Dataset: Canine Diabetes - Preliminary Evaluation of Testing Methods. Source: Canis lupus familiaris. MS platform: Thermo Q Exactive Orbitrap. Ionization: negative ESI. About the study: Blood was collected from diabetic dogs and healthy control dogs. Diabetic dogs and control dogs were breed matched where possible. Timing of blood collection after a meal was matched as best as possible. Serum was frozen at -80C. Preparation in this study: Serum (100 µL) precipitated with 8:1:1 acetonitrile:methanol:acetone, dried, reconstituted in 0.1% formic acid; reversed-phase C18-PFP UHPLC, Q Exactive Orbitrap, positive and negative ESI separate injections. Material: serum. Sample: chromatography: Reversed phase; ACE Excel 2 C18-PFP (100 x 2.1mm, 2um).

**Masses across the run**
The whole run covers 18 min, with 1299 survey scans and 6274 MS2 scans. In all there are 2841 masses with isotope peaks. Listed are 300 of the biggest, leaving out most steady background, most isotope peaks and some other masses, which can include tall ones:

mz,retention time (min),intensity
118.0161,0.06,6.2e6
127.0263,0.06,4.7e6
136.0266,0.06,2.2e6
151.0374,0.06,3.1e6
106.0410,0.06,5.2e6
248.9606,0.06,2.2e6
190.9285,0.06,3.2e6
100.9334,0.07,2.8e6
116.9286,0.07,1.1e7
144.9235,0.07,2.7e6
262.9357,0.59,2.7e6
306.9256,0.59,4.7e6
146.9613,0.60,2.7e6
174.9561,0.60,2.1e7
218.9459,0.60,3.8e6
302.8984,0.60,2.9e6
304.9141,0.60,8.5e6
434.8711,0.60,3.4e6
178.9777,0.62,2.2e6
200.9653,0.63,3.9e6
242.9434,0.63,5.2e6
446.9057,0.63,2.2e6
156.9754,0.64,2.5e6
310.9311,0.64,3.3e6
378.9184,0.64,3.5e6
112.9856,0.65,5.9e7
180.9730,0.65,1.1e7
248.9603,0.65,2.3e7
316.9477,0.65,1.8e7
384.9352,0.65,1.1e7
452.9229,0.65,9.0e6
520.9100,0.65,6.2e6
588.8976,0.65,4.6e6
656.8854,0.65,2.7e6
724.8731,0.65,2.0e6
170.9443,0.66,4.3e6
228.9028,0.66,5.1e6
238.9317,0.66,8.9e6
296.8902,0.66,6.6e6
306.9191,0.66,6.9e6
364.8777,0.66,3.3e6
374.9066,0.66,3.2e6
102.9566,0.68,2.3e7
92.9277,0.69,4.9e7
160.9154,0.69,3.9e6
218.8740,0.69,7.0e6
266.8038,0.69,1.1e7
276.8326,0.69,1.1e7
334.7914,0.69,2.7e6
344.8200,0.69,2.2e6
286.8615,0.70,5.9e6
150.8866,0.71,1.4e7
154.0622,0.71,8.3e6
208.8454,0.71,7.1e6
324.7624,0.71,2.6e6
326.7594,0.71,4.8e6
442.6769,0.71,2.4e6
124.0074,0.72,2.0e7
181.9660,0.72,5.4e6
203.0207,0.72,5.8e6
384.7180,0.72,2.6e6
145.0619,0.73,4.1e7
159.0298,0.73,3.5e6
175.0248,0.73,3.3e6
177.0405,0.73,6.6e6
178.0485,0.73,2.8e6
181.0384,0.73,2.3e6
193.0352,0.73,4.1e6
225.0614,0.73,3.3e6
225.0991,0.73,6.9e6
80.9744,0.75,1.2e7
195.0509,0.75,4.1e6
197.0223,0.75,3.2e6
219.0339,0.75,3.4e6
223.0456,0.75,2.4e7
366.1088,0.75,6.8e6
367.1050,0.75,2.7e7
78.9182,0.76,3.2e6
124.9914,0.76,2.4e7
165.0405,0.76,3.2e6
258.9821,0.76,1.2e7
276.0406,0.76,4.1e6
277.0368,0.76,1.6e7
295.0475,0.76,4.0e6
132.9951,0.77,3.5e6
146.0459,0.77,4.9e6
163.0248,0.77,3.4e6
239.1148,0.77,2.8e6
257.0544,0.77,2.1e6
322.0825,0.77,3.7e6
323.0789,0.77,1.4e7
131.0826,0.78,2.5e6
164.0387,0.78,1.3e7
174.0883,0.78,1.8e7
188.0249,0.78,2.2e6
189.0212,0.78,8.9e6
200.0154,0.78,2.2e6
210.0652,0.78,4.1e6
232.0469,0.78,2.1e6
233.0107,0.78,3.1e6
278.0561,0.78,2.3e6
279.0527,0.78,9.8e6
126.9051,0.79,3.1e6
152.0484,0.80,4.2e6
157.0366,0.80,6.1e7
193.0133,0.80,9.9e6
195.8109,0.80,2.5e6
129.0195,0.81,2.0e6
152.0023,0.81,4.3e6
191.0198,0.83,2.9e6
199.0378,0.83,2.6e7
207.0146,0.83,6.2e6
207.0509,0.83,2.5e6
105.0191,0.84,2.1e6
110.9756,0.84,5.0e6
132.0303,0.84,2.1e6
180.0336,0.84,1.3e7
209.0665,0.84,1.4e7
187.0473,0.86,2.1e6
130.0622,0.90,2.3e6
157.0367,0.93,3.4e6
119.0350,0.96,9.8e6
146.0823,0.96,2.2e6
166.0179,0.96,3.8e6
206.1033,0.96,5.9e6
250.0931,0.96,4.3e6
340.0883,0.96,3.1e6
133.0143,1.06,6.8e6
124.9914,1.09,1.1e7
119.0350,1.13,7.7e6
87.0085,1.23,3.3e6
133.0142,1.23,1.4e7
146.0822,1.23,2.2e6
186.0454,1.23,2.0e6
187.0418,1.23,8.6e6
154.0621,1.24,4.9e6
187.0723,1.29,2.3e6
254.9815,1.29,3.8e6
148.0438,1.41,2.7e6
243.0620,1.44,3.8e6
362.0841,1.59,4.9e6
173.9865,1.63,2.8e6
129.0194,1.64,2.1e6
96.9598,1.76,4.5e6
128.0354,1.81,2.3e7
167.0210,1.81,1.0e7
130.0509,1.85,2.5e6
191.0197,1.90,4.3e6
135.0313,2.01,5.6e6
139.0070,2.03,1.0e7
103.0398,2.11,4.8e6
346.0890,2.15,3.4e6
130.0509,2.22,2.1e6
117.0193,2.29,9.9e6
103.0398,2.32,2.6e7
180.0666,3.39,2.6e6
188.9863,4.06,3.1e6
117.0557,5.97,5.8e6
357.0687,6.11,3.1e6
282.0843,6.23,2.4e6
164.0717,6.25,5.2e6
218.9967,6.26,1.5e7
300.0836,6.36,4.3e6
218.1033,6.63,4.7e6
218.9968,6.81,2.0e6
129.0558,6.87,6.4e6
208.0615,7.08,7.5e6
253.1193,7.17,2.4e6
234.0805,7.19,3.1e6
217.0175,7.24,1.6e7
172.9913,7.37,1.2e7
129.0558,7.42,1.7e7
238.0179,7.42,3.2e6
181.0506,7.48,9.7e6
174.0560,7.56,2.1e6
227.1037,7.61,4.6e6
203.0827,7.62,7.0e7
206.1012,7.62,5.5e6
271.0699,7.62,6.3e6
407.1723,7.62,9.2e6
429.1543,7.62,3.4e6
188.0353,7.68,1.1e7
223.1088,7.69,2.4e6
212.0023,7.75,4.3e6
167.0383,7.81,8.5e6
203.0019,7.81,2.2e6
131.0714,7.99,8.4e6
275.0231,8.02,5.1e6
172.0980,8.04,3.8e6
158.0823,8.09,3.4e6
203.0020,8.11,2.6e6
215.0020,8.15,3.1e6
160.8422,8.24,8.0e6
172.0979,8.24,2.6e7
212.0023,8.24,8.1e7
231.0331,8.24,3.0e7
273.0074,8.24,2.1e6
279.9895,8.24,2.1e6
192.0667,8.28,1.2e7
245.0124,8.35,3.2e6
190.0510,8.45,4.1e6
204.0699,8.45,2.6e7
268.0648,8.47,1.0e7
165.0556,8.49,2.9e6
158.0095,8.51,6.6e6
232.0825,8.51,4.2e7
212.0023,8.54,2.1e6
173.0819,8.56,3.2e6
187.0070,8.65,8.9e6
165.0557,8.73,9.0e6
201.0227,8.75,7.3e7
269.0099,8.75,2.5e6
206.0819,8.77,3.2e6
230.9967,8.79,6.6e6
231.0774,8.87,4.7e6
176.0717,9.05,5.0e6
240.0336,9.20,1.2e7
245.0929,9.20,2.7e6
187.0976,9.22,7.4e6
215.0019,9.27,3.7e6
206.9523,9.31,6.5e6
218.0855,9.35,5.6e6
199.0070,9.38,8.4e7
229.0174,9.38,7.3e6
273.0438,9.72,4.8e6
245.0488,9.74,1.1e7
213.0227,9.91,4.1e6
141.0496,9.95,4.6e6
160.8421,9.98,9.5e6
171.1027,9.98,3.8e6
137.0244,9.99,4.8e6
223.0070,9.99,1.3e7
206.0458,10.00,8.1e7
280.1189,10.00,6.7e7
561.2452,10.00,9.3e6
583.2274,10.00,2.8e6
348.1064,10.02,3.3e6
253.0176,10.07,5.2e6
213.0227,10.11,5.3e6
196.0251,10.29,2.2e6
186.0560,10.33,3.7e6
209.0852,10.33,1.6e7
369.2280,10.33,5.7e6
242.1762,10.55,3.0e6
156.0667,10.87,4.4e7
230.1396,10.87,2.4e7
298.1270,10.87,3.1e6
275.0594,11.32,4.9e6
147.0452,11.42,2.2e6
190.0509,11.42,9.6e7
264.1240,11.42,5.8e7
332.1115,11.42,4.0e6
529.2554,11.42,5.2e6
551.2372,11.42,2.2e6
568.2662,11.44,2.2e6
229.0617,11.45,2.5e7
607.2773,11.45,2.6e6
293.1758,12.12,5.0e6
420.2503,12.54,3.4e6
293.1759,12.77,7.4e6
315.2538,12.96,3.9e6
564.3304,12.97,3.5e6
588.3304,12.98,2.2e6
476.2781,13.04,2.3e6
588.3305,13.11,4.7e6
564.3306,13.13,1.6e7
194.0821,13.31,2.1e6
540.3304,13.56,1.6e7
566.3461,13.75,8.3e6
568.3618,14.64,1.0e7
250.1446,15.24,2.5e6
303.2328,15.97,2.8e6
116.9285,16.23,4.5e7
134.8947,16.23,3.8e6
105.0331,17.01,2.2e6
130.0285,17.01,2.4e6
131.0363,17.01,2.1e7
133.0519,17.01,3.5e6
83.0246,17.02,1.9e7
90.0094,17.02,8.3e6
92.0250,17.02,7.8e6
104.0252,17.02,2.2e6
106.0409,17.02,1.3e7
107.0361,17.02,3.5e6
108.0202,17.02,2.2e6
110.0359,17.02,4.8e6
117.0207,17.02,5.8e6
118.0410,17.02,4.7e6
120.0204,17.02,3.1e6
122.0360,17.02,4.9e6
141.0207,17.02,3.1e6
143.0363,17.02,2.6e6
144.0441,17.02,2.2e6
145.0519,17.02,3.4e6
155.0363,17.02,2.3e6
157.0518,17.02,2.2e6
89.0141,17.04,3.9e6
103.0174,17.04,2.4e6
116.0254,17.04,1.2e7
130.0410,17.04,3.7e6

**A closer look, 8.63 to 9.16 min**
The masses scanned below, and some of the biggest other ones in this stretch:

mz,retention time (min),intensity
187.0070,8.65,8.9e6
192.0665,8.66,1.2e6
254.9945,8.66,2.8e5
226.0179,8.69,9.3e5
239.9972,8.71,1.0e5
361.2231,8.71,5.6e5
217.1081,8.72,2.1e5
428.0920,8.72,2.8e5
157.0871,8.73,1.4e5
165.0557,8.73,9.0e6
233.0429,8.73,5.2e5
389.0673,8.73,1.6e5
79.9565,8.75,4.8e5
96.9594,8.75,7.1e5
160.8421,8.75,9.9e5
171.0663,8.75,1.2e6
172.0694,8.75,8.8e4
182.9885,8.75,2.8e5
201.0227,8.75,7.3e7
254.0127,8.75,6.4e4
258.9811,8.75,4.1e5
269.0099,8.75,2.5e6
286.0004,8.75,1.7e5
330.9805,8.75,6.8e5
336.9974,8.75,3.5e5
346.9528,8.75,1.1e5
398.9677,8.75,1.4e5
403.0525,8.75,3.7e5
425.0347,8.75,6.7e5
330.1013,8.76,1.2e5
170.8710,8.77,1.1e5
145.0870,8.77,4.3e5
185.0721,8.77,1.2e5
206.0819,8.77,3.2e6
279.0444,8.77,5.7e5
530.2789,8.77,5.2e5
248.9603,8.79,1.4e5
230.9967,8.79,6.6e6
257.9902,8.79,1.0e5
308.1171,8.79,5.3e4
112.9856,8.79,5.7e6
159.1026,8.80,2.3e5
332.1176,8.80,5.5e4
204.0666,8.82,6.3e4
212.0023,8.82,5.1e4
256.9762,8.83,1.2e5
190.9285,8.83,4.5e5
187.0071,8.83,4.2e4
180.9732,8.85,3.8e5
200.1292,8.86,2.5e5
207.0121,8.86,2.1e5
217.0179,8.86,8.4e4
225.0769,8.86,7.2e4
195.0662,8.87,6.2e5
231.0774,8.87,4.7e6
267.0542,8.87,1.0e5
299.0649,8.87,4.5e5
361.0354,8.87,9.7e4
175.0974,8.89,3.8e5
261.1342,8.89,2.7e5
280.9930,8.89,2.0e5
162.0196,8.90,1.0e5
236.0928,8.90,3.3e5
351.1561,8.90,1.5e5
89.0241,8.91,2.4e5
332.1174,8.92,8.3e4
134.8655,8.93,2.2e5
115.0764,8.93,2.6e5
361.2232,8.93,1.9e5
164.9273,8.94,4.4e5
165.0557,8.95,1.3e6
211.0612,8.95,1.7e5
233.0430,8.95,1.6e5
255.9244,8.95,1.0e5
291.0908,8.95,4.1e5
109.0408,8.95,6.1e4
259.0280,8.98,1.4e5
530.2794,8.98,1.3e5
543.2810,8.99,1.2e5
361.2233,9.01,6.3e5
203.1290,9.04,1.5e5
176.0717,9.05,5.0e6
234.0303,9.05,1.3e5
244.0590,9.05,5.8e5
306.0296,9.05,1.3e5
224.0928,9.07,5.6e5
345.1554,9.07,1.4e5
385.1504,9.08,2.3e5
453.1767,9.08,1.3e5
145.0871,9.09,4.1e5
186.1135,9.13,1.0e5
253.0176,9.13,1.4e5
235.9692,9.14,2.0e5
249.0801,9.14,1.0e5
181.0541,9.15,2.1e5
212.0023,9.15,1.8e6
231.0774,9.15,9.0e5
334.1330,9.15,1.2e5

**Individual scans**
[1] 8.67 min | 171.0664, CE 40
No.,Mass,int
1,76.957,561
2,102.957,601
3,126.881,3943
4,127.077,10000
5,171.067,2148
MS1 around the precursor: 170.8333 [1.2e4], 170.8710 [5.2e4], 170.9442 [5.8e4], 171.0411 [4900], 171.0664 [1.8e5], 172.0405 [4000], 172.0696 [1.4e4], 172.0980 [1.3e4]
Ion C8H11O4-, likely [M-H]- of C8H12O4; structure open. Estimated probability 0.98.
Annotated peaks: 171.067 C8H11O4- precursor; 127.077 C7H11O2- (loss of CO2)
Structure candidates for C8H12O4 [M-H]-, most likely first: 0.20 1,4-Cyclohexanedicarboxylic acid, O=C(O)C1CCC(C(=O)O)CC1; 0.07 cyclohexane-1,1-dicarboxylic acid, O=C(O)C1(C(=O)O)CCCCC1; 0.06 1,2-Cyclohexanedicarboxylic acid, O=C(O)C1CCCCC1C(=O)O; 0.05 1,3-Cyclohexanedicarboxylic acid, O=C(O)C1CCCC(C(=O)O)C1; 0.62 other

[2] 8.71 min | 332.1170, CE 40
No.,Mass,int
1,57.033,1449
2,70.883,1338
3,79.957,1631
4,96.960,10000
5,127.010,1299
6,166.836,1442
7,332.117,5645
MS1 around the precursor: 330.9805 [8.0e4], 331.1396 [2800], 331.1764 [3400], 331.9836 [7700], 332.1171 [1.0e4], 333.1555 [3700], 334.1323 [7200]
Ranked ion formulas (unconfirmed): C14H22NO6S-, score 0.11. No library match.

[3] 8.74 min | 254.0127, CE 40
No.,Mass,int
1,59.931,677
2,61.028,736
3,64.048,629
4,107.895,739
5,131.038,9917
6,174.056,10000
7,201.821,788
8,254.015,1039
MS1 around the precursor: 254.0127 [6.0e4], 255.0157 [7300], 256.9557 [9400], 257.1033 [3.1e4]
Best ion formula, uncertain: C10H8NO5S-. Estimated probability 0.83.
Annotated peaks: 254.015 C10H8NO5S- precursor; 174.056 C10H8NO2- (loss of SO3); 131.038 C8H5NO-•
Structure candidates for C10H9NO5S [M-H]-, most likely first: 0.08 COC(=O)C1NS(=O)(=O)c2ccccc2C1=O; 0.07 COc1cccc2ccc(OS(=O)(=O)O)nc12 (in silico); 0.85 other

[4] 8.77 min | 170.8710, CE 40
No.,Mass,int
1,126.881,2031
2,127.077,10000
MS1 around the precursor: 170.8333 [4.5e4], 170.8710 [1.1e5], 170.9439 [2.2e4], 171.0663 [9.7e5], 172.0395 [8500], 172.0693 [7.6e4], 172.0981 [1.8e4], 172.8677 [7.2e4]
Formula: undetermined. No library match. The spectrum may be mixed.

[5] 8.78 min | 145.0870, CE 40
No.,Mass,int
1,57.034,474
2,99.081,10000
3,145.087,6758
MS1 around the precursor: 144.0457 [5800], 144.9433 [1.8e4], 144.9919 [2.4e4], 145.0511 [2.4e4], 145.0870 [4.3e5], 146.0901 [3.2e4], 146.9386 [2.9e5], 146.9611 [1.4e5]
Composition C7H13O3-; not identified further. Estimated probability 1.00.
Annotated peaks: 145.087 C7H13O3- precursor; 99.081 C6H11O- (loss of CH2O2); 57.034 C3H5O- (loss of C4H8O2)

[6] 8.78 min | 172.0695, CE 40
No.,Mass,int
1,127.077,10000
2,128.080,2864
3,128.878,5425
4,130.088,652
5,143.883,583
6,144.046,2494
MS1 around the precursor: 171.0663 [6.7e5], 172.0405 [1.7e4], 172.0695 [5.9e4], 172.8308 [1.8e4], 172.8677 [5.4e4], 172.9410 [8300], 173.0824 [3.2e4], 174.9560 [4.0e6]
Composition C8H11O4-; not identified further. The selected precursor is its M+1 isotope peak. The spectrum may be mixed.

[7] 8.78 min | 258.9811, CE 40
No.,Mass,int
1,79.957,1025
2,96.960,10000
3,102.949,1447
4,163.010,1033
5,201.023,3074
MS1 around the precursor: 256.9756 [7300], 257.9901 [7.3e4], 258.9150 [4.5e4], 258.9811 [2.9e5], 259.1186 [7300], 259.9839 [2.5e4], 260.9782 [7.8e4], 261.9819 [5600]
Reads as inorganic or metal-containing ion. Estimated probability 0.65.

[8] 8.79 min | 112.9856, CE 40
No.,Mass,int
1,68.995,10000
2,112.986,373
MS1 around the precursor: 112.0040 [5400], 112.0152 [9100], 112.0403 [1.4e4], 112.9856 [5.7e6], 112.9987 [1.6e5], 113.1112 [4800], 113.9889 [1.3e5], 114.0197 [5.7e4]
Composition C2F3O2-; not identified further. Estimated probability 0.97. Class: Carboxylic acids and derivatives. May be an in-source fragment.
Annotated peaks: 112.986 C2F3O2- precursor; 68.995 CF3- (loss of CO2)

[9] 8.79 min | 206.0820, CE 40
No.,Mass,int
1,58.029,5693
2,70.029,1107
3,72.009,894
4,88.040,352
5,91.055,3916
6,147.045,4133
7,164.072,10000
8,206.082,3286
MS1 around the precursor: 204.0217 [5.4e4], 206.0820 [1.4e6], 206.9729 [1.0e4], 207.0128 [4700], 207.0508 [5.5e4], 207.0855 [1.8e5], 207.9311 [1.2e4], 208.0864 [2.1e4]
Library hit: N-acetylphenylalanine; C11H13NO3; [M-H]-; C(Cc1ccccc1)(NC(C)=O)C(=O)O. (Organic acids and derivatives > Carboxylic acids and derivatives).
Annotated peaks: 206.082 C11H12NO3- precursor; 164.072 C9H10NO2- (loss of C2H2O); 147.045 C9H7O2- (piece *C(Cc1ccccc1)C(=O)O); 91.055 C7H7- (piece *Cc1ccccc1); 72.009 C2H2NO2-; 70.029 C3H4NO-; 58.029 C2H4NO-

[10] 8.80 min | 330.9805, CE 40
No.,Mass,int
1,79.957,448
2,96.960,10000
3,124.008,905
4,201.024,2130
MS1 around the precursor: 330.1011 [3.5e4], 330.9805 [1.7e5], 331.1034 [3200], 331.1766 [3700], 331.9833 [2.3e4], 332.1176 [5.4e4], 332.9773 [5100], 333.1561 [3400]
Reads as inorganic or metal-containing ion. Estimated probability 0.80.

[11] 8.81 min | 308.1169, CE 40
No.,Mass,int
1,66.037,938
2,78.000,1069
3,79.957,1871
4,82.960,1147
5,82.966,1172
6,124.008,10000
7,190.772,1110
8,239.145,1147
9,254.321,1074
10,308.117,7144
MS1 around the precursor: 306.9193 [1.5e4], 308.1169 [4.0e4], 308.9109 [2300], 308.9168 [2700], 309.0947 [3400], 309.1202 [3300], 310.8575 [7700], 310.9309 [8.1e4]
Ion C12H22NO6S-, likely [M-H]- of C12H23NO6S; structure open. A better scan would help confirm this. Estimated probability 0.78.
Annotated peaks: 308.117 C12H22NO6S- precursor; 124.008 C2H6NO3S-

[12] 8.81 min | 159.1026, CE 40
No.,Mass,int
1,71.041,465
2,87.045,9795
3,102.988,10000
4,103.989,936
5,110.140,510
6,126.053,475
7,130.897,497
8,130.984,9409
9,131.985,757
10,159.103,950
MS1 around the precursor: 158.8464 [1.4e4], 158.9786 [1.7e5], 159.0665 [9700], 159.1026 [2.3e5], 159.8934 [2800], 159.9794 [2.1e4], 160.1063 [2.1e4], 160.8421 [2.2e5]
Composition C8H15O3-; not identified further. Some main peaks are unassigned, so the spectrum may be mixed.

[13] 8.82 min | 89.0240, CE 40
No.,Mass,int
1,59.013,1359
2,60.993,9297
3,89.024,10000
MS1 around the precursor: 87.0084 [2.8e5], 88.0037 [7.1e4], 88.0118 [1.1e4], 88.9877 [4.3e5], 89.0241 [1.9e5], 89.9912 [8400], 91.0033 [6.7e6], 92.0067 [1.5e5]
Ion C3H5O3-, likely [M-H]- of C3H6O3; structure open. A better scan would help confirm this. Estimated probability 0.90. The spectrum may be mixed.
Annotated peaks: 89.024 C3H5O3- precursor; 60.993 CHO3- (loss of C2H4); 59.013 C2H3O2- (loss of CH2O)
Structure candidates for C3H6O3 [M-H]-, most likely first: 0.14 Methoxyacetic acid, COCC(=O)O; 0.11 2-hydroperoxypropanal, CC(C=O)OO; 0.10 oxetane-2,2-diol, OC1(O)CCO1; 0.06 Glyceraldehyde, O=CC(O)CO; 0.05 3-hydroxypropionic acid, O=C(O)CCO; 0.54 other

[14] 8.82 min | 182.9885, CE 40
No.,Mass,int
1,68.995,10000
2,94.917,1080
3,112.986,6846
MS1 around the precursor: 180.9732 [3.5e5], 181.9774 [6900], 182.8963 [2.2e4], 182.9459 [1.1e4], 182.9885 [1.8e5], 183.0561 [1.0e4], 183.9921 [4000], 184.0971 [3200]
Composition C3HF6O2-; not identified further. Estimated probability 0.99. Class: Organooxygen compounds.
Annotated peaks: 112.986 C2F3O2- (loss of CHF3); 68.995 CF3-

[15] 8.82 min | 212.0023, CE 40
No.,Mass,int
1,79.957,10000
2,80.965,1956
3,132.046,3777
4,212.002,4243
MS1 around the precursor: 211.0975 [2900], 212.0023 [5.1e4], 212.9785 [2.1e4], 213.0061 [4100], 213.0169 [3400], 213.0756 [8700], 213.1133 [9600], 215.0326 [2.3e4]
Reads as inorganic or metal-containing ion. Estimated probability 0.80.

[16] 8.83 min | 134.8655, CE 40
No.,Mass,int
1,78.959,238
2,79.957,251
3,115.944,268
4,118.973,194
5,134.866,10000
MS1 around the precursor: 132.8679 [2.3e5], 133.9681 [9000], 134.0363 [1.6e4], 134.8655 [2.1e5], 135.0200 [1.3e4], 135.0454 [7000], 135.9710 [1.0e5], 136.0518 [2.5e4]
Reads as inorganic or metal-containing ion. Estimated probability 0.65.

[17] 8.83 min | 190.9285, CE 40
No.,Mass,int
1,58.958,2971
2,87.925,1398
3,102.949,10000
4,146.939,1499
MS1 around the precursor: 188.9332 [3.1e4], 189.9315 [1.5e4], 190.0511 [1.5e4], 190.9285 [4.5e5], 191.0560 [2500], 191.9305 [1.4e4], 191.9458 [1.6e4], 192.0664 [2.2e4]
Reads as inorganic or metal-containing ion. Estimated probability 0.80.

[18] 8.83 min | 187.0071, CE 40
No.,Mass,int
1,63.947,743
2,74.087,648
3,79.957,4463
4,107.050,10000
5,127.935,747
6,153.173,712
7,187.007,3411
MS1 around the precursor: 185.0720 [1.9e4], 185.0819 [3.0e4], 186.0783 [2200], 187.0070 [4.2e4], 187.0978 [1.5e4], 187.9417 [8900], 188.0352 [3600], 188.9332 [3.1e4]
Tentatively p-Cresol sulfate, Cc1ccc(OS(=O)(=O)O)cc1 (C7H8O4S, [M-H]-). Estimated probability 0.61.
Annotated peaks: 187.007 C7H7O4S- precursor; 107.050 C7H7O- (loss of SO3)
Structure candidates for C7H8O4S [M-H]-, most likely first: 0.61 p-Cresol sulfate, Cc1ccc(OS(=O)(=O)O)cc1; 0.08 o-cresol sulfate, Cc1ccccc1OS(=O)(=O)O; 0.04 (3-methylphenyl) hydrogen sulfate, Cc1cccc(OS(=O)(=O)O)c1; 0.27 other

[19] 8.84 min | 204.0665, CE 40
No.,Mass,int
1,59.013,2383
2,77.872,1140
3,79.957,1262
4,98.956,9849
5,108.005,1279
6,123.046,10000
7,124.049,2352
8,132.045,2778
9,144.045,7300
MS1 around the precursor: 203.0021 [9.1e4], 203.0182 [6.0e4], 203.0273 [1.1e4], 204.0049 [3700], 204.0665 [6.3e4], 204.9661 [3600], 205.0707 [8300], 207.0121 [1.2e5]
Best ion formula, uncertain: C11H10NO3-. Estimated probability 0.85.
Annotated peaks: 144.045 C9H6NO- (loss of C2H4O2); 132.045 C8H6NO- (loss of C3H4O2); 123.046 C7H7O2- (loss of C4H3NO); 59.013 C2H3O2-

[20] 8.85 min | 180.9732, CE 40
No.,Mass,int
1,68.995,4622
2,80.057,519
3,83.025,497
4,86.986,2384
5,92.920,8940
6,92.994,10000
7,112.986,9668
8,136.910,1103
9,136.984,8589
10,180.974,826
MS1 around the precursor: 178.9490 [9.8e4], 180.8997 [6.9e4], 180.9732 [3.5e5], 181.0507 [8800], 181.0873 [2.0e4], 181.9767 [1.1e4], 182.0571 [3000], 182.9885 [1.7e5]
[M-H+HCOONa]- of C2HF3O2, probably Trifluoroacetic acid, O=C(O)C(F)(F)F. This ion alone may not settle the call. Estimated probability 0.72.
Annotated peaks: 180.974 C3HF3NaO4- precursor; 136.984 C2HF3NaO2- (loss of CO2); 112.986 C2F3O2- (loss of CHNaO2); 86.986 CHFNaO2- (loss of C2F2O2); 68.995 CF3-

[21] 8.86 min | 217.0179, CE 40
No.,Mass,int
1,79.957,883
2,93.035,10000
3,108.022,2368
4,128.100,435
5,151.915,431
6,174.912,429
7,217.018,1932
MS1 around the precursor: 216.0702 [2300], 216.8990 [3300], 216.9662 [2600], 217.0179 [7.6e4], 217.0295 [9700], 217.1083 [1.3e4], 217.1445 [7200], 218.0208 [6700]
Best ion formula, uncertain: C8H9O5S-. Estimated probability 0.74.
Annotated peaks: 217.018 C8H9O5S- precursor; 108.022 C6H4O2-•; 93.035 C6H5O-
Structure candidates for C8H10O5S [M-H]-, most likely first: 0.05 4-(1-hydroxyethoxy)benzenesulfonic acid, CC(O)Oc1ccc(S(=O)(=O)O)cc1; 0.04 2-hydroxyethyl phenyl sulfate, O=S(=O)(OCCO)Oc1ccccc1; 0.04 ethyl (4-hydroxyphenyl) sulfate, CCOS(=O)(=O)Oc1ccc(O)cc1; 0.03 O=S(=O)(O)c1ccc(CO)cc1CO (in silico); 0.84 other

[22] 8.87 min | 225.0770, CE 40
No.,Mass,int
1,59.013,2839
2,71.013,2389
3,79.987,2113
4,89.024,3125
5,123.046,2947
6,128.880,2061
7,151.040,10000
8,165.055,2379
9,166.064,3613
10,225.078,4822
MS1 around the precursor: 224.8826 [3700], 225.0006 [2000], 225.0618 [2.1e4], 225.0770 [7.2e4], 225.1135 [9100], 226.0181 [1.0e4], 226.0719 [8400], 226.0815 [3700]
Composition C11H13O5-; not identified further. Estimated probability 0.99.
Annotated peaks: 225.078 C11H13O5- precursor; 166.064 C9H10O3-•; 165.055 C9H9O3- (loss of C2H4O2); 151.040 C8H7O3- (loss of C3H6O2); 123.046 C7H7O2-; 89.024 C3H5O3-; 71.013 C3H3O2-; 59.013 C2H3O2-

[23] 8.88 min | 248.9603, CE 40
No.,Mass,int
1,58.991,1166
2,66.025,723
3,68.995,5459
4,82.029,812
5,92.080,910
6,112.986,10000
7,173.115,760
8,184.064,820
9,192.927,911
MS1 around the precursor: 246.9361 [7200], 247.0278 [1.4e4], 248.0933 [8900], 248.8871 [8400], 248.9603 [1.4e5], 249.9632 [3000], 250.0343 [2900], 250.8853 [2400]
Reads as inorganic or metal-containing ion. A better scan would help confirm this. Estimated probability 0.78.

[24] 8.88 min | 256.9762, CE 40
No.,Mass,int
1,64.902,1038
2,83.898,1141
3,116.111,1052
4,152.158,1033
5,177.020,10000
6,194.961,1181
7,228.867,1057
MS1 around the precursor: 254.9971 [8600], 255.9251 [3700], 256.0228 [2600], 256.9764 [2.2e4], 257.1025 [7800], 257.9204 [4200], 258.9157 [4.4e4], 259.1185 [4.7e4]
Best ion formula, uncertain: C9H5O7S-. Estimated probability 0.87.
Annotated peaks: 177.020 C9H5O4- (loss of SO3)
Structure candidates for C9H6O7S [M-H]-, most likely first: 0.32 (7-hydroxy-2-oxochromen-6-yl) hydrogen sulfate, O=c1ccc2cc(OS(=O)(=O)O)c(O)cc2o1; 0.03 (6-hydroxy-2-oxochromen-7-yl) hydrogen sulfate, O=c1ccc2cc(O)c(OS(=O)(=O)O)cc2o1 (in silico); 0.65 other

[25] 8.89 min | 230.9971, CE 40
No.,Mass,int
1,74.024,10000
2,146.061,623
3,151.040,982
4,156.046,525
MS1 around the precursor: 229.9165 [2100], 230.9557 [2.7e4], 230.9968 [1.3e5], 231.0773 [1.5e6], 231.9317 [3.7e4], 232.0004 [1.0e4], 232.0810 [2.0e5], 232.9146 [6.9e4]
Best ion formula, uncertain: C8H7O6S-. Some main peaks are unassigned, so the spectrum may be mixed. The spectrum may be mixed.

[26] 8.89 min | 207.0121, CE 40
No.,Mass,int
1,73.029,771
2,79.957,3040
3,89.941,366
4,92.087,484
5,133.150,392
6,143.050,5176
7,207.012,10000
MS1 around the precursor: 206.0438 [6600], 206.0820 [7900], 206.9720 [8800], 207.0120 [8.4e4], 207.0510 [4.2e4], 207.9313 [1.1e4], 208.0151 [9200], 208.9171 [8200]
Ion C10H7O3S-, likely [M-H]- of C10H8O3S; structure open. Estimated probability 0.97.
Annotated peaks: 207.012 C10H7O3S- precursor; 143.050 C10H7O- (loss of O2S)

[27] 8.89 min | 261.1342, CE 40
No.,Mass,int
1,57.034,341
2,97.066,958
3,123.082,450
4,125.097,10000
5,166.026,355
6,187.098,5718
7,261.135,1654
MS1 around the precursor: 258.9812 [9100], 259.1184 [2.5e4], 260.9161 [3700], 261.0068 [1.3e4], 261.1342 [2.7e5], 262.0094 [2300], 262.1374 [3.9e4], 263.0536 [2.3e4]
Composition C12H21O6-; not identified further. Estimated probability 1.00.
Annotated peaks: 261.135 C12H21O6- precursor; 187.098 C9H15O4- (loss of C3H6O2); 125.097 C8H13O-; 123.082 C8H11O-; 97.066 C6H9O-

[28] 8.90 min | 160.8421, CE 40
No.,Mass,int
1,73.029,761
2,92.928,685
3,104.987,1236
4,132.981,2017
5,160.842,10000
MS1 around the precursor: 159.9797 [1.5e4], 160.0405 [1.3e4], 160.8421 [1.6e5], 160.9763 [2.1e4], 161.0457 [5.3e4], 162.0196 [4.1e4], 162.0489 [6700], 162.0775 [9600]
Reads as inorganic or metal-containing ion. Estimated probability 0.80.

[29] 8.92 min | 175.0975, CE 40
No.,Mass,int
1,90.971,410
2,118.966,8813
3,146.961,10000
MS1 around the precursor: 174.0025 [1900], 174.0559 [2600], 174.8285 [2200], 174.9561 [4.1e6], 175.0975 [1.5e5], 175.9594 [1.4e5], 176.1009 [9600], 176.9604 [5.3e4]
Reads as inorganic or metal-containing ion. Estimated probability 0.80. The spectrum may be mixed.

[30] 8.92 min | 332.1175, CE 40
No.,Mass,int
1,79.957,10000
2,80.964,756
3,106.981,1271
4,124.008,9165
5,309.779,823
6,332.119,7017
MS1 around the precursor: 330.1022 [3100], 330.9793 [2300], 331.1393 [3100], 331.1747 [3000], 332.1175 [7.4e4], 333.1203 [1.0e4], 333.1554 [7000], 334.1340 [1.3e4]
Ion C14H22NO6S-, likely [M-H]- of C14H23NO6S; structure open. Estimated probability 0.78.
Annotated peaks: 332.119 C14H22NO6S- precursor; 124.008 C2H6NO3S-; 106.981 C2H3O3S-; 80.964 HO3S-

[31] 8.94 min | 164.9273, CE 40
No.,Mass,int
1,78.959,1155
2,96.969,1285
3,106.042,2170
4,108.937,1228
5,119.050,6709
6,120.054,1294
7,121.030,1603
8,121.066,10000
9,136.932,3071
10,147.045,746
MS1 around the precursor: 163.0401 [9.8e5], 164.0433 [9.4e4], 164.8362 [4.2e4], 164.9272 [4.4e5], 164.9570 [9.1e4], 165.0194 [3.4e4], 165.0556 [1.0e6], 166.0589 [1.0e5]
Reads as inorganic or metal-containing ion. A better scan would help confirm this. Estimated probability 0.78. The spectrum may be mixed.

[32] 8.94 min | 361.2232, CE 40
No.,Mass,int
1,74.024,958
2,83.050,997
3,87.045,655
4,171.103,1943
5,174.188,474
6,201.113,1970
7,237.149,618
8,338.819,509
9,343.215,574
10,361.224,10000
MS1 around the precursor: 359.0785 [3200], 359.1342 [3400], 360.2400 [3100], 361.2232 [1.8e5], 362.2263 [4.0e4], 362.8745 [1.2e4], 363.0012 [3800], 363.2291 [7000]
Composition C18H33O7-; not identified further. Estimated probability 0.95.
Annotated peaks: 361.224 C18H33O7- precursor; 201.113 C10H17O4-; 171.103 C9H15O3-; 87.045 C4H7O2-; 83.050 C5H7O-

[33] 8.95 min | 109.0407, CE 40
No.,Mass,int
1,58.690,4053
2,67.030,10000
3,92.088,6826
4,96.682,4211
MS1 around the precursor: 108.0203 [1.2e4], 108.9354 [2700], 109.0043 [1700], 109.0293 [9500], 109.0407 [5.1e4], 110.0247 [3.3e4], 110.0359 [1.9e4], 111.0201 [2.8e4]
Ion C5H5N2O-, likely [M-H]- of C5H6N2O; structure open. Some main peaks are unassigned, so the spectrum may be mixed.

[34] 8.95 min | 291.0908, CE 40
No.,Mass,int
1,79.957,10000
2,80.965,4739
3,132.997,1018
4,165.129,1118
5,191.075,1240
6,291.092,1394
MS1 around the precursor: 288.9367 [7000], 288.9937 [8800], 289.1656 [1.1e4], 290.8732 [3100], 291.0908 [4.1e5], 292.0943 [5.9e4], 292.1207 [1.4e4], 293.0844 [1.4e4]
Ion C12H19O6S-, likely [M-H]- of C12H20O6S; structure open. Estimated probability 0.99.
Annotated peaks: 291.092 C12H19O6S- precursor; 191.075 C8H15O3S-; 165.129 C11H17O-; 132.997 C4H5O3S-; 80.965 HO3S-

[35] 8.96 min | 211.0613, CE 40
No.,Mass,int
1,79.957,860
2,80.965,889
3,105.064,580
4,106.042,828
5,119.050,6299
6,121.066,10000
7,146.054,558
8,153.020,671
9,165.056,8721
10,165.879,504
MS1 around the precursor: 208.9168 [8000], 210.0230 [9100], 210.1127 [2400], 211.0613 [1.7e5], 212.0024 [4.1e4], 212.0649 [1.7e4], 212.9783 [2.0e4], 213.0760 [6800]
Composition C10H11O5-; not identified further. Estimated probability 1.00. Class: Phenylpropanoic acids.
Annotated peaks: 165.056 C9H9O3- (loss of CH2O2); 121.066 C8H9O- (loss of C2H2O4); 119.050 C8H7O- (loss of C2H4O4)

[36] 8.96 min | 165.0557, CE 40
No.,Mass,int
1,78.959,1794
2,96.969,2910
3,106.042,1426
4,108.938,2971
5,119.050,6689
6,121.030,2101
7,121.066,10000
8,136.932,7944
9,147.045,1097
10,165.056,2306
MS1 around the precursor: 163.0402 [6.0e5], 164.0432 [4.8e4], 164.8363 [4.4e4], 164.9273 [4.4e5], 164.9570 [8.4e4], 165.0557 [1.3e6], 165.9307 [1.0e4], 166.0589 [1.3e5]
Elutes with scan 35, and together they fit one molecule, C9H10O3, as [M+HCOO]- there and [M-H]- here. [M-H]- of 3-(3-Hydroxyphenyl)propionic acid (C9H10O3); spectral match. O=C(O)CCc1cccc(O)c1.
Annotated peaks: 165.056 C9H9O3- precursor; 121.066 C8H9O- (loss of CO2); 121.030 C7H5O2- (loss of C2H4O); 119.050 C8H7O- (loss of CH2O2); 106.042 C7H6O-•

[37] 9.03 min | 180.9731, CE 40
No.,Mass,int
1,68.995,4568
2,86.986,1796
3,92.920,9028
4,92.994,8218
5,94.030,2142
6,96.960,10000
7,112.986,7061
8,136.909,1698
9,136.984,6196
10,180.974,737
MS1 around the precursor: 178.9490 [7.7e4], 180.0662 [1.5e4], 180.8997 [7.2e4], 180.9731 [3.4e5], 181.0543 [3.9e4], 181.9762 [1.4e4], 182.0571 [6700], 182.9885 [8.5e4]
Best ion formula, uncertain: C3HF3NaO4-. This ion alone may not settle the call. Estimated probability 0.86.
Annotated peaks: 180.974 C3HF3NaO4- precursor; 136.984 C2HF3NaO2- (loss of CO2); 112.986 C2F3O2- (loss of CHNaO2); 86.986 CHFNaO2- (loss of C2F2O2); 68.995 CF3-

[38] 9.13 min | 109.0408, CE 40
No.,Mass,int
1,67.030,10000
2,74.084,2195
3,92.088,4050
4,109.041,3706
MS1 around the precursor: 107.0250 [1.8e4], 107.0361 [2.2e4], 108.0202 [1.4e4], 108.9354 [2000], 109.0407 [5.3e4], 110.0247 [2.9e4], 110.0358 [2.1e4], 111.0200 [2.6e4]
Ion C5H5N2O-, likely [M-H]- of C5H6N2O; structure open. Estimated probability 0.98.
Annotated peaks: 109.041 C5H5N2O- precursor; 67.030 C3H3N2- (loss of C2H2O)
Structure candidates for C5H6N2O [M-H]-, most likely first: 0.36 1-Acetylimidazole, CC(=O)n1ccnc1; 0.64 other

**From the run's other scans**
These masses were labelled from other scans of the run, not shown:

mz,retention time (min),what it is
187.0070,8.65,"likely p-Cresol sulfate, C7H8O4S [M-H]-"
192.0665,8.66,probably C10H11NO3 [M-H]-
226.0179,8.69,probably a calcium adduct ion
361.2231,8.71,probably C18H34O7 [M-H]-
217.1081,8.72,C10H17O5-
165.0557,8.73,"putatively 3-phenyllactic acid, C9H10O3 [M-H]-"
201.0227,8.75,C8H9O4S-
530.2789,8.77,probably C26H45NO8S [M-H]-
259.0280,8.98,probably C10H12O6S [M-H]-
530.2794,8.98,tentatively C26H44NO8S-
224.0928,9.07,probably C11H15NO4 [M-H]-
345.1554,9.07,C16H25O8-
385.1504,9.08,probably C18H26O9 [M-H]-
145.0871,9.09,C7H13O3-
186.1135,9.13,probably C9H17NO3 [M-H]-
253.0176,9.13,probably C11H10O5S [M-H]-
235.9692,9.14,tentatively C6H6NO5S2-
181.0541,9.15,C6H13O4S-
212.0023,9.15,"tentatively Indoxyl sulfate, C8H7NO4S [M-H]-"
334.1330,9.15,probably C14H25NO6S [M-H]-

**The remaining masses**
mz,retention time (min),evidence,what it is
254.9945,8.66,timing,probably [M-H+HCOONa]- of the molecule that gives 187.0070 (likely p-Cresol sulfate)
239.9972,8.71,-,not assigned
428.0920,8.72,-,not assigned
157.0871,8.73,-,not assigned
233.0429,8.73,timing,probably [M-H+HCOONa]- of the molecule that gives 165.0557 (putatively 3-phenyllactic acid)
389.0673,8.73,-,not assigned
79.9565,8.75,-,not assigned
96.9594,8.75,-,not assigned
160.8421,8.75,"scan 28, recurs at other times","probably an inorganic or metal-containing ion (perhaps background, or a peak's tail)"
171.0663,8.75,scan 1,probably C8H12O4 [M-H]-
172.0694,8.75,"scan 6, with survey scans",probably an isotope peak of 171.0663
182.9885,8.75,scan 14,C3HF6O2-
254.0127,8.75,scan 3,tentatively C10H8NO5S-
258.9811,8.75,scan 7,probably an inorganic or metal-containing ion
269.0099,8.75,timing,probably [M-H+HCOONa]- of the molecule that gives 201.0227 (C8H10O4S)
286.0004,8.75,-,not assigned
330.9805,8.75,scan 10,probably an inorganic or metal-containing ion
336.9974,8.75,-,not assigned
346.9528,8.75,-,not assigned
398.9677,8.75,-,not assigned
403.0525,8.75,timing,probably [2M-H]- of the molecule that gives 201.0227 (C8H10O4S)
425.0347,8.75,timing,probably [2M+Na-2H]- of the molecule that gives 201.0227 (C8H10O4S)
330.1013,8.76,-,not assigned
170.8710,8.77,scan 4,not assigned
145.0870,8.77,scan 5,C7H13O3-
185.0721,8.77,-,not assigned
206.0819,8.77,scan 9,"putatively N-acetylphenylalanine, C11H13NO3 [M-H]-"
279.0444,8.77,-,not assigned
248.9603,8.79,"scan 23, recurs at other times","probably an inorganic or metal-containing ion (perhaps background, or a peak's tail)"
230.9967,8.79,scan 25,tentatively C8H7O6S- (the spectrum may be mixed)
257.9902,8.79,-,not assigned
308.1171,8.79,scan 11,probably C12H23NO6S [M-H]-
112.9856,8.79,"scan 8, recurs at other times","C2F3O2- (perhaps background, or a peak's tail)"
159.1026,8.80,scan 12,probably C8H15O3- (the spectrum may be mixed)
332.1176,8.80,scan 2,not assigned
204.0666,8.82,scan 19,tentatively C11H10NO3-
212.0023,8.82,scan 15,probably an inorganic or metal-containing ion
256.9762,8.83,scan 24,tentatively C9H5O7S-
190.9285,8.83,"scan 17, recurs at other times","probably an inorganic or metal-containing ion (perhaps background, or a peak's tail)"
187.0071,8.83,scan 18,"tentatively p-Cresol sulfate, C7H8O4S [M-H]-"
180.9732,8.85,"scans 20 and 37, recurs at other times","likely Trifluoroacetic acid, C2HF3O2 [M-H+HCOONa]-, usually a lab contaminant (perhaps background, or a peak's tail)"
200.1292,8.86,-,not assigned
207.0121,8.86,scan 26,probably C10H8O3S [M-H]-
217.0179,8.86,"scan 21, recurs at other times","tentatively C8H9O5S- (perhaps background, or a peak's tail)"
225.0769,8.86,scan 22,C11H13O5-
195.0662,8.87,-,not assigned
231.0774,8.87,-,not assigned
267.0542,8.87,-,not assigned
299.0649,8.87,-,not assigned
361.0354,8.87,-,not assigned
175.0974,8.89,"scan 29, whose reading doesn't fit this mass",not assigned
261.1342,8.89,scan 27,C12H21O6-
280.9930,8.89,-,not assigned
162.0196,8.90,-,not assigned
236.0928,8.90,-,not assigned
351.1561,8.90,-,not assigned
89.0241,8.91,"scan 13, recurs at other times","probably C3H6O3 [M-H]- (the spectrum may be mixed) (perhaps background, or a peak's tail)"
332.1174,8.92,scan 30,probably C14H23NO6S [M-H]-
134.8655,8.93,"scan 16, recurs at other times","probably an inorganic or metal-containing ion (perhaps background, or a peak's tail)"
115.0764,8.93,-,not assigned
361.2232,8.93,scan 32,C18H33O7-
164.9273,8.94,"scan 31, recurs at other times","probably an inorganic or metal-containing ion (perhaps background, or a peak's tail)"
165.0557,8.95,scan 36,"putatively 3-(3-Hydroxyphenyl)propionic acid, C9H10O3 [M-H]-"
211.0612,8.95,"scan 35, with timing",probably [M+HCOO]- of the molecule that gives 165.0557 (putatively 3-(3-Hydroxyphenyl)propionic acid)
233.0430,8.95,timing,probably [M-H+HCOONa]- of the molecule that gives 165.0557 (putatively 3-(3-Hydroxyphenyl)propionic acid)
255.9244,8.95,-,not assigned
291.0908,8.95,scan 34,probably C12H20O6S [M-H]-
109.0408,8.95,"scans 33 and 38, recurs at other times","probably C5H6N2O [M-H]- (the spectrum may be mixed) (perhaps background, or a peak's tail)"
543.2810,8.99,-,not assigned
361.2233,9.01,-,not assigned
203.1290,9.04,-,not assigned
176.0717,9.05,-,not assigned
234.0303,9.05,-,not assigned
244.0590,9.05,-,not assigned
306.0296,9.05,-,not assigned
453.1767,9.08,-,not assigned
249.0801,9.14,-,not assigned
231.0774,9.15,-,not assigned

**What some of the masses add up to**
- At 8.65 min, 2 masses probably come from one molecule, likely p-Cresol sulfate (C7H8O4S): 187.0070 [M-H]- and 254.9945 [M-H+HCOONa]-.
- At 8.73 min, 2 masses probably come from one molecule, putatively 3-phenyllactic acid (C9H10O3): 165.0557 [M-H]- and 233.0429 [M-H+HCOONa]-.
- At 8.75 min, 4 masses probably come from one molecule, C8H10O4S: 201.0227 [M-H]-, 269.0099 [M-H+HCOONa]-, 403.0525 [2M-H]- and 425.0347 [2M+Na-2H]-.
- At 8.95 min, 3 masses probably come from one molecule, putatively 3-(3-Hydroxyphenyl)propionic acid (C9H10O3): 165.0557 [M-H]-, 211.0612 [M+HCOO]- and 233.0430 [M-H+HCOONa]-.